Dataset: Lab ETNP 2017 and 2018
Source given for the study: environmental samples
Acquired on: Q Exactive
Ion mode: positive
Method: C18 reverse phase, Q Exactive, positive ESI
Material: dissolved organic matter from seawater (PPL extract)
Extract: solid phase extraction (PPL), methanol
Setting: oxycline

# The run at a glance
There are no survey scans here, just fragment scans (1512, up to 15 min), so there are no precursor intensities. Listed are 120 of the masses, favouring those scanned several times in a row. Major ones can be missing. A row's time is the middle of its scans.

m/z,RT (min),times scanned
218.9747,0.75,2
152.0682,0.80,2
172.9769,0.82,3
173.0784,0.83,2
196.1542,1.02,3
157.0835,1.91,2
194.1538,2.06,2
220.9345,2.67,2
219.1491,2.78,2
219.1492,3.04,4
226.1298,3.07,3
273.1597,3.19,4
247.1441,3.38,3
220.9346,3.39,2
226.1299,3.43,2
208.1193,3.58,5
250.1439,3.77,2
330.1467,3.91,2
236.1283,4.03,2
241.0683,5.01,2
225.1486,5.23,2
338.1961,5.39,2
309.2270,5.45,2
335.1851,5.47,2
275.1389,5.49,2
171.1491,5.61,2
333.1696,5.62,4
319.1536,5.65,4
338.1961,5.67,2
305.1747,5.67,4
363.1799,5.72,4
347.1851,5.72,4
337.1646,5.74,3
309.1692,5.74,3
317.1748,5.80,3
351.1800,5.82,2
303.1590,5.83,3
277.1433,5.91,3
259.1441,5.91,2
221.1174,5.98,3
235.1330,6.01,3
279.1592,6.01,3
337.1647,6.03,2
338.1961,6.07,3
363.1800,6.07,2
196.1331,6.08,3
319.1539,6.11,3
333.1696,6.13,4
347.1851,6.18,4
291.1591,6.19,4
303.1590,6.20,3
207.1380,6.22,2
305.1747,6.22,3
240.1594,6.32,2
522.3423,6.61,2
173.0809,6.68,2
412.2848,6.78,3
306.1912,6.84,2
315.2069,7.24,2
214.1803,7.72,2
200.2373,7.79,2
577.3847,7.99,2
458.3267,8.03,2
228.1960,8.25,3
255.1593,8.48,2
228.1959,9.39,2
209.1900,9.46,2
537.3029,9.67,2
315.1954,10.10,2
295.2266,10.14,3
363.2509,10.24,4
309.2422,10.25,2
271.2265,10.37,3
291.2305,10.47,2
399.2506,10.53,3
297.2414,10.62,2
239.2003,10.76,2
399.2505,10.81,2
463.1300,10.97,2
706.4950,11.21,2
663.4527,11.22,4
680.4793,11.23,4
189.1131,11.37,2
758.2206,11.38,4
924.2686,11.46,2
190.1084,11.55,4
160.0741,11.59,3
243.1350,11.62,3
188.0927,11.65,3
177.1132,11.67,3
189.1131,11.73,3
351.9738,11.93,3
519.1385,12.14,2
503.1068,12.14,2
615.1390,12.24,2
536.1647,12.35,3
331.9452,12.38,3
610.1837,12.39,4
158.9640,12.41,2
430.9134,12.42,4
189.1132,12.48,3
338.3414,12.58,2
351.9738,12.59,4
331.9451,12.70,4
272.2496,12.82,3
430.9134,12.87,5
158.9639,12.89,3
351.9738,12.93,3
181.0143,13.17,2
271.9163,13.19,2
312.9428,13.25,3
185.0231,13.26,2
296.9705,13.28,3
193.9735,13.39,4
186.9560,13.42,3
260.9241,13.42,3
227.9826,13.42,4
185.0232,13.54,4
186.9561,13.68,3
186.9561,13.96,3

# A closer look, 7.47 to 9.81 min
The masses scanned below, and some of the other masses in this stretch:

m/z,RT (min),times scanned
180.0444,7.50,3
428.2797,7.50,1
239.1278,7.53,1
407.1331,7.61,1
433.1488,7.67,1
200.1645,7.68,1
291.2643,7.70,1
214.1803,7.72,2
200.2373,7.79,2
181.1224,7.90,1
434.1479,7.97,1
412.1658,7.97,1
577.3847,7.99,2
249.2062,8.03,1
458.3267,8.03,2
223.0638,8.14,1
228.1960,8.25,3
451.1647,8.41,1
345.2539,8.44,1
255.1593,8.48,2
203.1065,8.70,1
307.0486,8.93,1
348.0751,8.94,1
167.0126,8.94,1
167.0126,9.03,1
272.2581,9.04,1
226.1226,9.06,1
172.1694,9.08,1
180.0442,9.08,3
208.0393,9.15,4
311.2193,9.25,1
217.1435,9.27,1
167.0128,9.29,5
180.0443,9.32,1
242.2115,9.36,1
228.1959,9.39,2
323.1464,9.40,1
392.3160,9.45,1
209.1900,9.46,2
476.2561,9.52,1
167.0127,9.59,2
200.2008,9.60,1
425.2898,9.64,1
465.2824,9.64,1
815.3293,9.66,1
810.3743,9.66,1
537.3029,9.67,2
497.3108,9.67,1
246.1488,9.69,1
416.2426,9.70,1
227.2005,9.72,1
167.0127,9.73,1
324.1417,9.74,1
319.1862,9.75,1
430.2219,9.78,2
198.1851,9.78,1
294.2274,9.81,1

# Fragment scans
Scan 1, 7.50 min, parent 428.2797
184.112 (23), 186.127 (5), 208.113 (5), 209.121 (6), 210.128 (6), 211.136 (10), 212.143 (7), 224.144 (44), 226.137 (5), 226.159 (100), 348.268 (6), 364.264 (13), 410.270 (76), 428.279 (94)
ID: Best ion formula, uncertain: C26H38NO4+.
Fragment ions: 428.279 precursor; 410.270 C26H36NO3+ loss of H2O; 364.264 C25H34NO+ loss of CH2O2 + H2O; 348.268 C25H34N+ loss of CH4O4; 226.159 C16H20N+; 224.144 C16H18N+; 212.143 C15H18N+; 211.136 C15H17N+•; 210.128 C15H16N+; 208.113 C15H14N+; 186.127 C13H16N+; 184.112 C13H14N+

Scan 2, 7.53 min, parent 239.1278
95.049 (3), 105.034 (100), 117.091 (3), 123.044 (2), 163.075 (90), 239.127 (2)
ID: Ion C13H19O4+, likely [M+H]+ of C13H18O4; structure open. Likely class: Benzene and substituted derivatives.
Fragment ions: 239.127 precursor; 163.075 C10H11O2+ loss of C3H8O2; 105.034 C7H5O+ loss of C6H14O3

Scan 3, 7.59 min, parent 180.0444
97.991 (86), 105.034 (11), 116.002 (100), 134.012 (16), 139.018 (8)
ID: Likely calcium adduct ion: CaC6H10N3O+.

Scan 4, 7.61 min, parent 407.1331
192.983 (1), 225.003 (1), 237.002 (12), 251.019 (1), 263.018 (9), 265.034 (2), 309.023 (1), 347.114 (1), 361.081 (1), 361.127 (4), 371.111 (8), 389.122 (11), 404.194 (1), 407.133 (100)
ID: Mass differences fit H2O to 389.122, 2 H2O to 371.111, CH2O2 to 361.127. Tentative formulas, best first: C20H23O9+ 0.86. If right, neutral C20H22O9, [M+H]+. Under C20H23O9+: fragments: 389.122 C20H21O8+, 371.111 C20H19O7+, 361.127 C19H21O7+, 347.114 C18H19O7+, 309.023 C13H9O9+, 265.034 C12H9O7+, 263.018 C12H7O7+, 251.019 C11H7O7+, 225.003 C9H5O7+. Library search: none.

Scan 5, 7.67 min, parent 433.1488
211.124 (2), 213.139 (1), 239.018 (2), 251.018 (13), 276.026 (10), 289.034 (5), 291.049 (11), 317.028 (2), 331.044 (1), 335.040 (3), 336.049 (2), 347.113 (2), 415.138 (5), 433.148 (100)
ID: Mass differences fit H2O to 415.138. Tentative formulas, best first: C22H30BrN2O2+ 0.13. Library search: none.

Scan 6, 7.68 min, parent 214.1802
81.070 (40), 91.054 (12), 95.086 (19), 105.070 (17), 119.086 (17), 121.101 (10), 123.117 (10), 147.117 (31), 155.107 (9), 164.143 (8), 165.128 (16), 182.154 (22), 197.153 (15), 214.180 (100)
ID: Composition C12H24NO2+; not identified further.
Fragment ions: 214.180 precursor; 197.153 C12H21O2+ loss of NH3; 182.154 C11H20NO+ loss of CH4O; 165.128 C11H17O+; 164.143 C11H18N+; 155.107 C9H15O2+ loss of C3H9N; 147.117 C11H15+; 123.117 C9H15+ loss of C3H9NO2; 121.101 C9H13+; 119.086 C9H11+; 105.070 C8H9+; 95.086 C7H11+ loss of C5H13NO2; 91.054 C7H7+; 81.070 C6H9+ loss of C6H15NO2

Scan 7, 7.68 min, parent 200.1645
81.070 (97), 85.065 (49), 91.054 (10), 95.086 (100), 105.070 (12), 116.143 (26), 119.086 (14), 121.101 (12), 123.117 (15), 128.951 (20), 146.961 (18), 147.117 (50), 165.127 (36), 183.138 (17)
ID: Composition C11H22NO2+; not identified further.
Fragment ions: 183.138 C11H19O2+ loss of NH3; 165.127 C11H17O+ loss of H2O + NH3; 147.117 C11H15+ loss of 2 H2O + NH3; 123.117 C9H15+ loss of C2H7NO2; 121.101 C9H13+; 119.086 C9H11+; 116.143 C7H18N+ loss of C4H4O2; 105.070 C8H9+; 95.086 C7H11+ loss of C4H11NO2; 91.054 C7H7+; 85.065 C5H9O+ loss of C6H13NO; 81.070 C6H9+ loss of C5H13NO2

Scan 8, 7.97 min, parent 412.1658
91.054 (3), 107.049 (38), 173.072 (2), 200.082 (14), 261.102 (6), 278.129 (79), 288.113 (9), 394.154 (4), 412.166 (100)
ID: [M+H]+ of Coelenteramide (C25H21N3O3); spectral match. OC(Cc1ccc(O)cc1)=Nc1ncc(-c2ccc(O)cc2)nc1Cc1ccccc1 No standard was run, so an isomer is possible. (Benzenoids / Benzene and substituted derivatives).
Fragment ions: 412.166 precursor; 394.154 C25H20N3O2+ loss of H2O; 288.113 C18H14N3O+ loss of C7H8O2; 278.129 C17H16N3O+ loss of C8H6O2; 261.102 C17H13N2O+ loss of C8H9NO2; 200.082 C11H10N3O+; 107.049 C7H7O+ hydroxybenzyl; 91.054 C7H7+ benzyl/tropylium

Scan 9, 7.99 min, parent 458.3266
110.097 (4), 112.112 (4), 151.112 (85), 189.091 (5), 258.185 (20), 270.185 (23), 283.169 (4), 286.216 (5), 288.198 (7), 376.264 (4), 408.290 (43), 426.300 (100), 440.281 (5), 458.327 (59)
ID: Composition C28H44NO4+; not identified further.
Fragment ions: 458.327 precursor; 426.300 C27H40NO3+ loss of CH4O; 408.290 C27H38NO2+; 376.264 C26H34NO+; 286.216 C19H28NO+ loss of C9H16O3; 283.169 C19H23O2+ loss of C9H21NO2; 270.185 C18H24NO+ loss of C10H20O3; 258.185 C17H24NO+; 189.091 C12H13O2+; 151.112 C10H15O+; 110.097 C7H12N+

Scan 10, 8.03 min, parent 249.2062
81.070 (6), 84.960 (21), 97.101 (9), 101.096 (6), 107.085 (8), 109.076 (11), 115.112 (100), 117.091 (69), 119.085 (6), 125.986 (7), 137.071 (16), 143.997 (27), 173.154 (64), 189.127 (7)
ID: Ion C13H29O4+, likely [M+H]+ of C13H28O4; structure open. Likely class: Organooxygen compounds.
Fragment ions: 173.154 C10H21O2+ loss of C3H8O2; 119.085 C9H11+; 117.091 C6H13O2+ loss of C7H16O2; 115.112 C7H15O+ loss of C6H14O3; 107.085 C8H11+; 101.096 C6H13O+ loss of C7H16O3; 97.101 C7H13+; 81.070 C6H9+

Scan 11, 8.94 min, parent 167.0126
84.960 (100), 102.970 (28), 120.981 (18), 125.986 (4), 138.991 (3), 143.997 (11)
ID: Likely inorganic or metal-containing ion.

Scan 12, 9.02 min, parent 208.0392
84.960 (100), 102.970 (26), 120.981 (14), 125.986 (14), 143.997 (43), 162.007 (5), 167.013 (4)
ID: Likely calcium adduct ion: CaC7H10N3O2+.

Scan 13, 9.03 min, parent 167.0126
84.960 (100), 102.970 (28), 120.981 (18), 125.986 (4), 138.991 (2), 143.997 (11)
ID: Likely inorganic or metal-containing ion.

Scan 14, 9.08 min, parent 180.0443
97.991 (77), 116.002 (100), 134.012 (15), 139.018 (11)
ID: Likely calcium adduct ion: CaC6H10N3O+.

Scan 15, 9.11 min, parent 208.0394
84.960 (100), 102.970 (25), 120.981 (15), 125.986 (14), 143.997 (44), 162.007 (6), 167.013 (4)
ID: Likely calcium adduct ion: CaC7H10N3O2+.

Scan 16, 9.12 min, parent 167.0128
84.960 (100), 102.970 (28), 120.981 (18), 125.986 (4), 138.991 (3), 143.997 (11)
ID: Likely inorganic or metal-containing ion.

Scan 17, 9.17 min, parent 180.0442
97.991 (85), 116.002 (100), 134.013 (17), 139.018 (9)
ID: Likely calcium adduct ion: CaC6H10N3O+.

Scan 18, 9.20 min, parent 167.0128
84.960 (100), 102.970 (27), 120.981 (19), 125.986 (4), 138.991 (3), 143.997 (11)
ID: Likely inorganic or metal-containing ion.

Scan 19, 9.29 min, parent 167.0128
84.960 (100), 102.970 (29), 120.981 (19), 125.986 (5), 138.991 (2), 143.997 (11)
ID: Likely inorganic or metal-containing ion.

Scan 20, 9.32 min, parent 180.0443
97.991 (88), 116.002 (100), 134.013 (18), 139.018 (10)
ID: Likely calcium adduct ion: CaC6H10N3O+.

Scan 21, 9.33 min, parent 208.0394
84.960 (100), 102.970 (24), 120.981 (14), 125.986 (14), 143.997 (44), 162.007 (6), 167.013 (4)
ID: Likely calcium adduct ion: CaC7H10N3O2+.

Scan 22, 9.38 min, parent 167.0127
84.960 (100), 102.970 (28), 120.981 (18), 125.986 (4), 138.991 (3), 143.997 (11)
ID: Likely inorganic or metal-containing ion.

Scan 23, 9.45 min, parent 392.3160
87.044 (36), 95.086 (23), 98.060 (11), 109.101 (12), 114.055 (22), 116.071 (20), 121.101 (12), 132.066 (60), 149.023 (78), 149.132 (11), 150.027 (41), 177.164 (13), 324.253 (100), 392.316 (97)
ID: Best ion formula, uncertain: C24H42NO3+.
Fragment ions: 392.316 precursor; 324.253 C19H34NO3+ loss of C5H8; 177.164 C13H21+; 149.132 C11H17+; 149.023 C8H5O3+; 132.066 C5H10NO3+; 121.101 C9H13+; 116.071 C5H10NO2+; 114.055 C5H8NO2+; 109.101 C8H13+; 98.060 C5H8NO+; 95.086 C7H11+; 87.044 C4H7O2+

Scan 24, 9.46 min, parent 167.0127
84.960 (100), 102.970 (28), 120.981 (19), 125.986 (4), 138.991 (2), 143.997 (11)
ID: Likely inorganic or metal-containing ion.

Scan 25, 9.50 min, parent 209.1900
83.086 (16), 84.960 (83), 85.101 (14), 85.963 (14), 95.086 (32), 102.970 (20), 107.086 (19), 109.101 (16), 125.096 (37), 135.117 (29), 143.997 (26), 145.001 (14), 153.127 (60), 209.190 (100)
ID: Composition C14H25O+; not identified further.
Fragment ions: 209.190 precursor; 153.127 C10H17O+ loss of C4H8; 135.117 C10H15+ loss of C4H10O; 125.096 C8H13O+ loss of C6H12; 109.101 C8H13+ loss of C6H12O; 107.086 C8H11+ loss of C6H14O; 95.086 C7H11+ loss of C7H14O; 85.101 C6H13+ loss of C8H12O; 83.086 C6H11+ loss of C8H14O

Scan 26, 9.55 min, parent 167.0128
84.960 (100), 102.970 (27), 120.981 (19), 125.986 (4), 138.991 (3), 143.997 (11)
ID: Likely inorganic or metal-containing ion.

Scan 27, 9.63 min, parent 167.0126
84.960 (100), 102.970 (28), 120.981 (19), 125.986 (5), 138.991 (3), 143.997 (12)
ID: Likely inorganic or metal-containing ion.

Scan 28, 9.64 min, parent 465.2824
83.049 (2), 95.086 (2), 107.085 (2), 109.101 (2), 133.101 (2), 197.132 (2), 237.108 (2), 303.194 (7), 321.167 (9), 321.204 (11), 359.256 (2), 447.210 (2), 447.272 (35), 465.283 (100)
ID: Ion C24H42NaO7+, likely [M+Na]+ of C24H42O7; structure open.
Fragment ions: 465.283 precursor; 447.272 C24H40NaO6+ loss of H2O; 321.204 C17H30NaO4+ loss of C7H12O3; 321.167 C16H26NaO5+ loss of C8H16O2; 303.194 C17H28NaO3+ loss of C7H14O4; 197.132 C15H17+; 133.101 C10H13+; 109.101 C8H13+; 107.085 C8H11+; 95.086 C7H11+; 83.049 C5H7O+

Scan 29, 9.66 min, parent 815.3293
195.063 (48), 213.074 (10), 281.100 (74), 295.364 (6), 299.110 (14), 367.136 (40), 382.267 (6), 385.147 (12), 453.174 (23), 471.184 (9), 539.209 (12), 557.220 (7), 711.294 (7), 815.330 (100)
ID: Likely CC(O)CC(=O)OC(C)CC(=O)OC(C)CC(=O)OC(C)CC(=O)OC(C)CC(=O)OC(C)CC(=O)OC(C)CC(=O)OC(C)CC(=O)OC(C)CC(=O)O (C36H56O19, [M+Na]+). Likely class: Carboxylic acids and derivatives.
Candidates for C36H56O19 [M+Na]+, with the chance of each: CC(O)CC(=O)OC(C)CC(=O)OC(C)CC(=O)OC(C)CC(=O)OC(C)CC(=O)OC(C)CC(=O)OC(C)CC(=O)OC(C)CC(=O)OC(C)CC(=O)O: 0.78; none of these: 0.22
Fragment ions: 815.330 precursor; 557.220 C24H38NaO13+; 539.209 C24H36NaO12+; 385.147 C16H26NaO9+; 367.136 C16H24NaO8+; 299.110 C12H20NaO7+; 281.100 C12H18NaO6+; 213.074 C8H14NaO5+; 195.063 C8H12NaO4+

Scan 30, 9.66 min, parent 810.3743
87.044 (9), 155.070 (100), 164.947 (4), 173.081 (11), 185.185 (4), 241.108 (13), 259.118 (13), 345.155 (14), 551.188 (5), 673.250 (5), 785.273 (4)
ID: Comes out with scan 29, and the two masses fit one molecule, C36H56O19, as [M+Na]+ there and [M+NH4]+ here. Likely CC(O)CC(=O)OC(C)CC(=O)OC(C)CC(=O)OC(C)CC(=O)OC(C)CC(=O)OC(C)CC(=O)OC(C)CC(=O)OC(C)CC(=O)OC(C)CC(=O)O (C36H56O19, [M+NH4]+). Likely class: Carboxylic acids and derivatives.
Candidates for C36H56O19 [M+NH4]+, with the chance of each: CC(O)CC(=O)OC(C)CC(=O)OC(C)CC(=O)OC(C)CC(=O)OC(C)CC(=O)OC(C)CC(=O)OC(C)CC(=O)OC(C)CC(=O)OC(C)CC(=O)O: 0.74; none of these: 0.26
Fragment ions: 345.155 C16H25O8+; 259.118 C12H19O6+; 241.108 C12H17O5+; 173.081 C8H13O4+; 155.070 C8H11O3+; 87.044 C4H7O2+

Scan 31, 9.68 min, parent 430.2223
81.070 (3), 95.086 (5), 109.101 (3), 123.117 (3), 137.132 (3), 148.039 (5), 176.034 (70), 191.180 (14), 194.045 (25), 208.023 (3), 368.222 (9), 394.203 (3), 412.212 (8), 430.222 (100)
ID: Ion C24H32NO6+, likely [M+H]+ of C24H31NO6; structure open.
Fragment ions: 430.222 precursor; 412.212 C24H30NO5+ loss of H2O; 368.222 C23H30NO3+ loss of CH2O3; 208.023 C9H6NO5+; 194.045 C9H8NO4+; 191.180 C14H23+; 176.034 C9H6NO3+; 148.039 C8H6NO2+; 137.132 C10H17+; 123.117 C9H15+; 109.101 C8H13+; 95.086 C7H11+; 81.070 C6H9+

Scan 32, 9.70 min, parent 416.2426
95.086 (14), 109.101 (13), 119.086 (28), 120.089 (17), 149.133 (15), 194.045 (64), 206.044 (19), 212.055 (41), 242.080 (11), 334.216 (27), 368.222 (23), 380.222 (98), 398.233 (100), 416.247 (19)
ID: Ion C24H34NO5+, likely [M+H]+ of C24H33NO5; structure open.
Fragment ions: 416.247 precursor; 398.233 C24H32NO4+ loss of H2O; 380.222 C24H30NO3+ loss of 2 H2O; 368.222 C23H30NO3+ loss of CH4O2; 334.216 C23H28NO+; 242.080 C14H12NO3+ loss of C10H22O2; 212.055 C9H10NO5+; 206.044 C10H8NO4+; 194.045 C9H8NO4+; 149.133 C11H17+; 119.086 C9H11+; 109.101 C8H13+; 95.086 C7H11+

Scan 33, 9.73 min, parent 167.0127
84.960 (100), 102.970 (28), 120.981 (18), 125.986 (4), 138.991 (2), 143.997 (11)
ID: Likely inorganic or metal-containing ion.

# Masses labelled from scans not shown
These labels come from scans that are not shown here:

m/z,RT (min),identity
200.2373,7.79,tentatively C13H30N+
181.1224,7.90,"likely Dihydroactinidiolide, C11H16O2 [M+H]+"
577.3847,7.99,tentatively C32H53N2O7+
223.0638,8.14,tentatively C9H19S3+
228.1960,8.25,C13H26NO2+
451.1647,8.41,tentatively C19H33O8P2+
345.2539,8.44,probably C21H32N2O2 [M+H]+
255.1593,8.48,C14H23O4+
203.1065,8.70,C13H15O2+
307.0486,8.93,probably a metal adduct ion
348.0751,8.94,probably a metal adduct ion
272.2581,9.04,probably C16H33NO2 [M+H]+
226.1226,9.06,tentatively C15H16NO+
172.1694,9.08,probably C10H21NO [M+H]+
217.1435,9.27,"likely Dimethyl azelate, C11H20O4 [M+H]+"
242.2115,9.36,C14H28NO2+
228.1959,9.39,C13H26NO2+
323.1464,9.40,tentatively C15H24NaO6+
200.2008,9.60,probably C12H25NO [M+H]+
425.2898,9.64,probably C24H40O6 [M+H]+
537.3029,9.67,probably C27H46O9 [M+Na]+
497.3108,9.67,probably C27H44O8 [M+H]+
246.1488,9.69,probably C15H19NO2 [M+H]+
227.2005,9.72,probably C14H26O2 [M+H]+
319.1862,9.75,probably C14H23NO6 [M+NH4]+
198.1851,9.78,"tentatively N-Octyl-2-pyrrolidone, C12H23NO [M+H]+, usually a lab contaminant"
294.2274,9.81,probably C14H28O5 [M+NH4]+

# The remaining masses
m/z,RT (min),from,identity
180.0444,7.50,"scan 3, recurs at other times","probably a calcium adduct ion (perhaps background, or a peak's tail)"
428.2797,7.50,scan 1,tentatively C26H38NO4+
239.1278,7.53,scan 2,probably C13H18O4 [M+H]+
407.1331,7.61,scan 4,not assigned
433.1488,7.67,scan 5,not assigned
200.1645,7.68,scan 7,C11H22NO2+
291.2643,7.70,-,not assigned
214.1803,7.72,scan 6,C12H24NO2+
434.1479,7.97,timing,probably [M+Na]+ of the molecule that gives 412.1658 (putatively Coelenteramide)
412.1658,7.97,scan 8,"putatively Coelenteramide, C25H21N3O3 [M+H]+"
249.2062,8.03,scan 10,probably C13H28O4 [M+H]+
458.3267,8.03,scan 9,C28H44NO4+
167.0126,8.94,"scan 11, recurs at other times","probably an inorganic or metal-containing ion (perhaps background, or a peak's tail)"
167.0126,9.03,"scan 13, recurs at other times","probably an inorganic or metal-containing ion (perhaps background, or a peak's tail)"
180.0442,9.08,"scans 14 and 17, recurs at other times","probably a calcium adduct ion (perhaps background, or a peak's tail)"
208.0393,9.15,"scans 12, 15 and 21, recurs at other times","probably a calcium adduct ion (perhaps background, or a peak's tail)"
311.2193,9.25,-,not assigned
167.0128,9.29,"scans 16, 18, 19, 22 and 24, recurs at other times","probably an inorganic or metal-containing ion (perhaps background, or a peak's tail)"
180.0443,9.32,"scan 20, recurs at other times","probably a calcium adduct ion (perhaps background, or a peak's tail)"
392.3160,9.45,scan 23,tentatively C24H42NO3+
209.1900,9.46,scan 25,C14H25O+
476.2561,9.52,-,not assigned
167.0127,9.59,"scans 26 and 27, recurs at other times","probably an inorganic or metal-containing ion (perhaps background, or a peak's tail)"
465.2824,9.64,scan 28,probably C24H42O7 [M+Na]+
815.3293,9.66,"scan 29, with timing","probably [M+Na]+ of the molecule that gives 810.3743 (C36H56O19), usually a lab contaminant"
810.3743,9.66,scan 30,"likely CC(O)CC(=O)OC(C)CC(=O)OC(C)CC(=O)OC(C)CC(=O)OC(C)CC(=O)OC(C)CC(=O)OC(C)CC(=O)OC(C)CC(=O)OC(C)CC(=O)O, C36H56O19 [M+NH4]+, usually a lab contaminant"
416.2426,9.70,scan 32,probably C24H33NO5 [M+H]+
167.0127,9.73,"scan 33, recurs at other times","probably an inorganic or metal-containing ion (perhaps background, or a peak's tail)"
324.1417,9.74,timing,probably [M+Na]+ of the molecule that gives 319.1862 (C14H23NO6)
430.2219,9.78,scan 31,probably C24H31NO6 [M+H]+

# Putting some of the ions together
- At 7.97 min, 2 masses probably come from one molecule, putatively Coelenteramide (C25H21N3O3): 412.1658 [M+H]+ and 434.1479 [M+Na]+.
- At 9.66 min, 2 masses probably come from one molecule, likely CC(O)CC(=O)OC(C)CC(=O)OC(C)CC(=O)OC(C)CC(=O)OC(C)CC(=O)OC(C)CC(=O)OC(C)CC(=O)OC(C)CC(=O)OC(C)CC(=O)O (C36H56O19), usually a lab contaminant: 810.3743 [M+NH4]+ and 815.3293 [M+Na]+.
- At 9.75 min, 2 masses probably come from one molecule, C14H23NO6: 319.1862 [M+NH4]+ and 324.1417 [M+Na]+.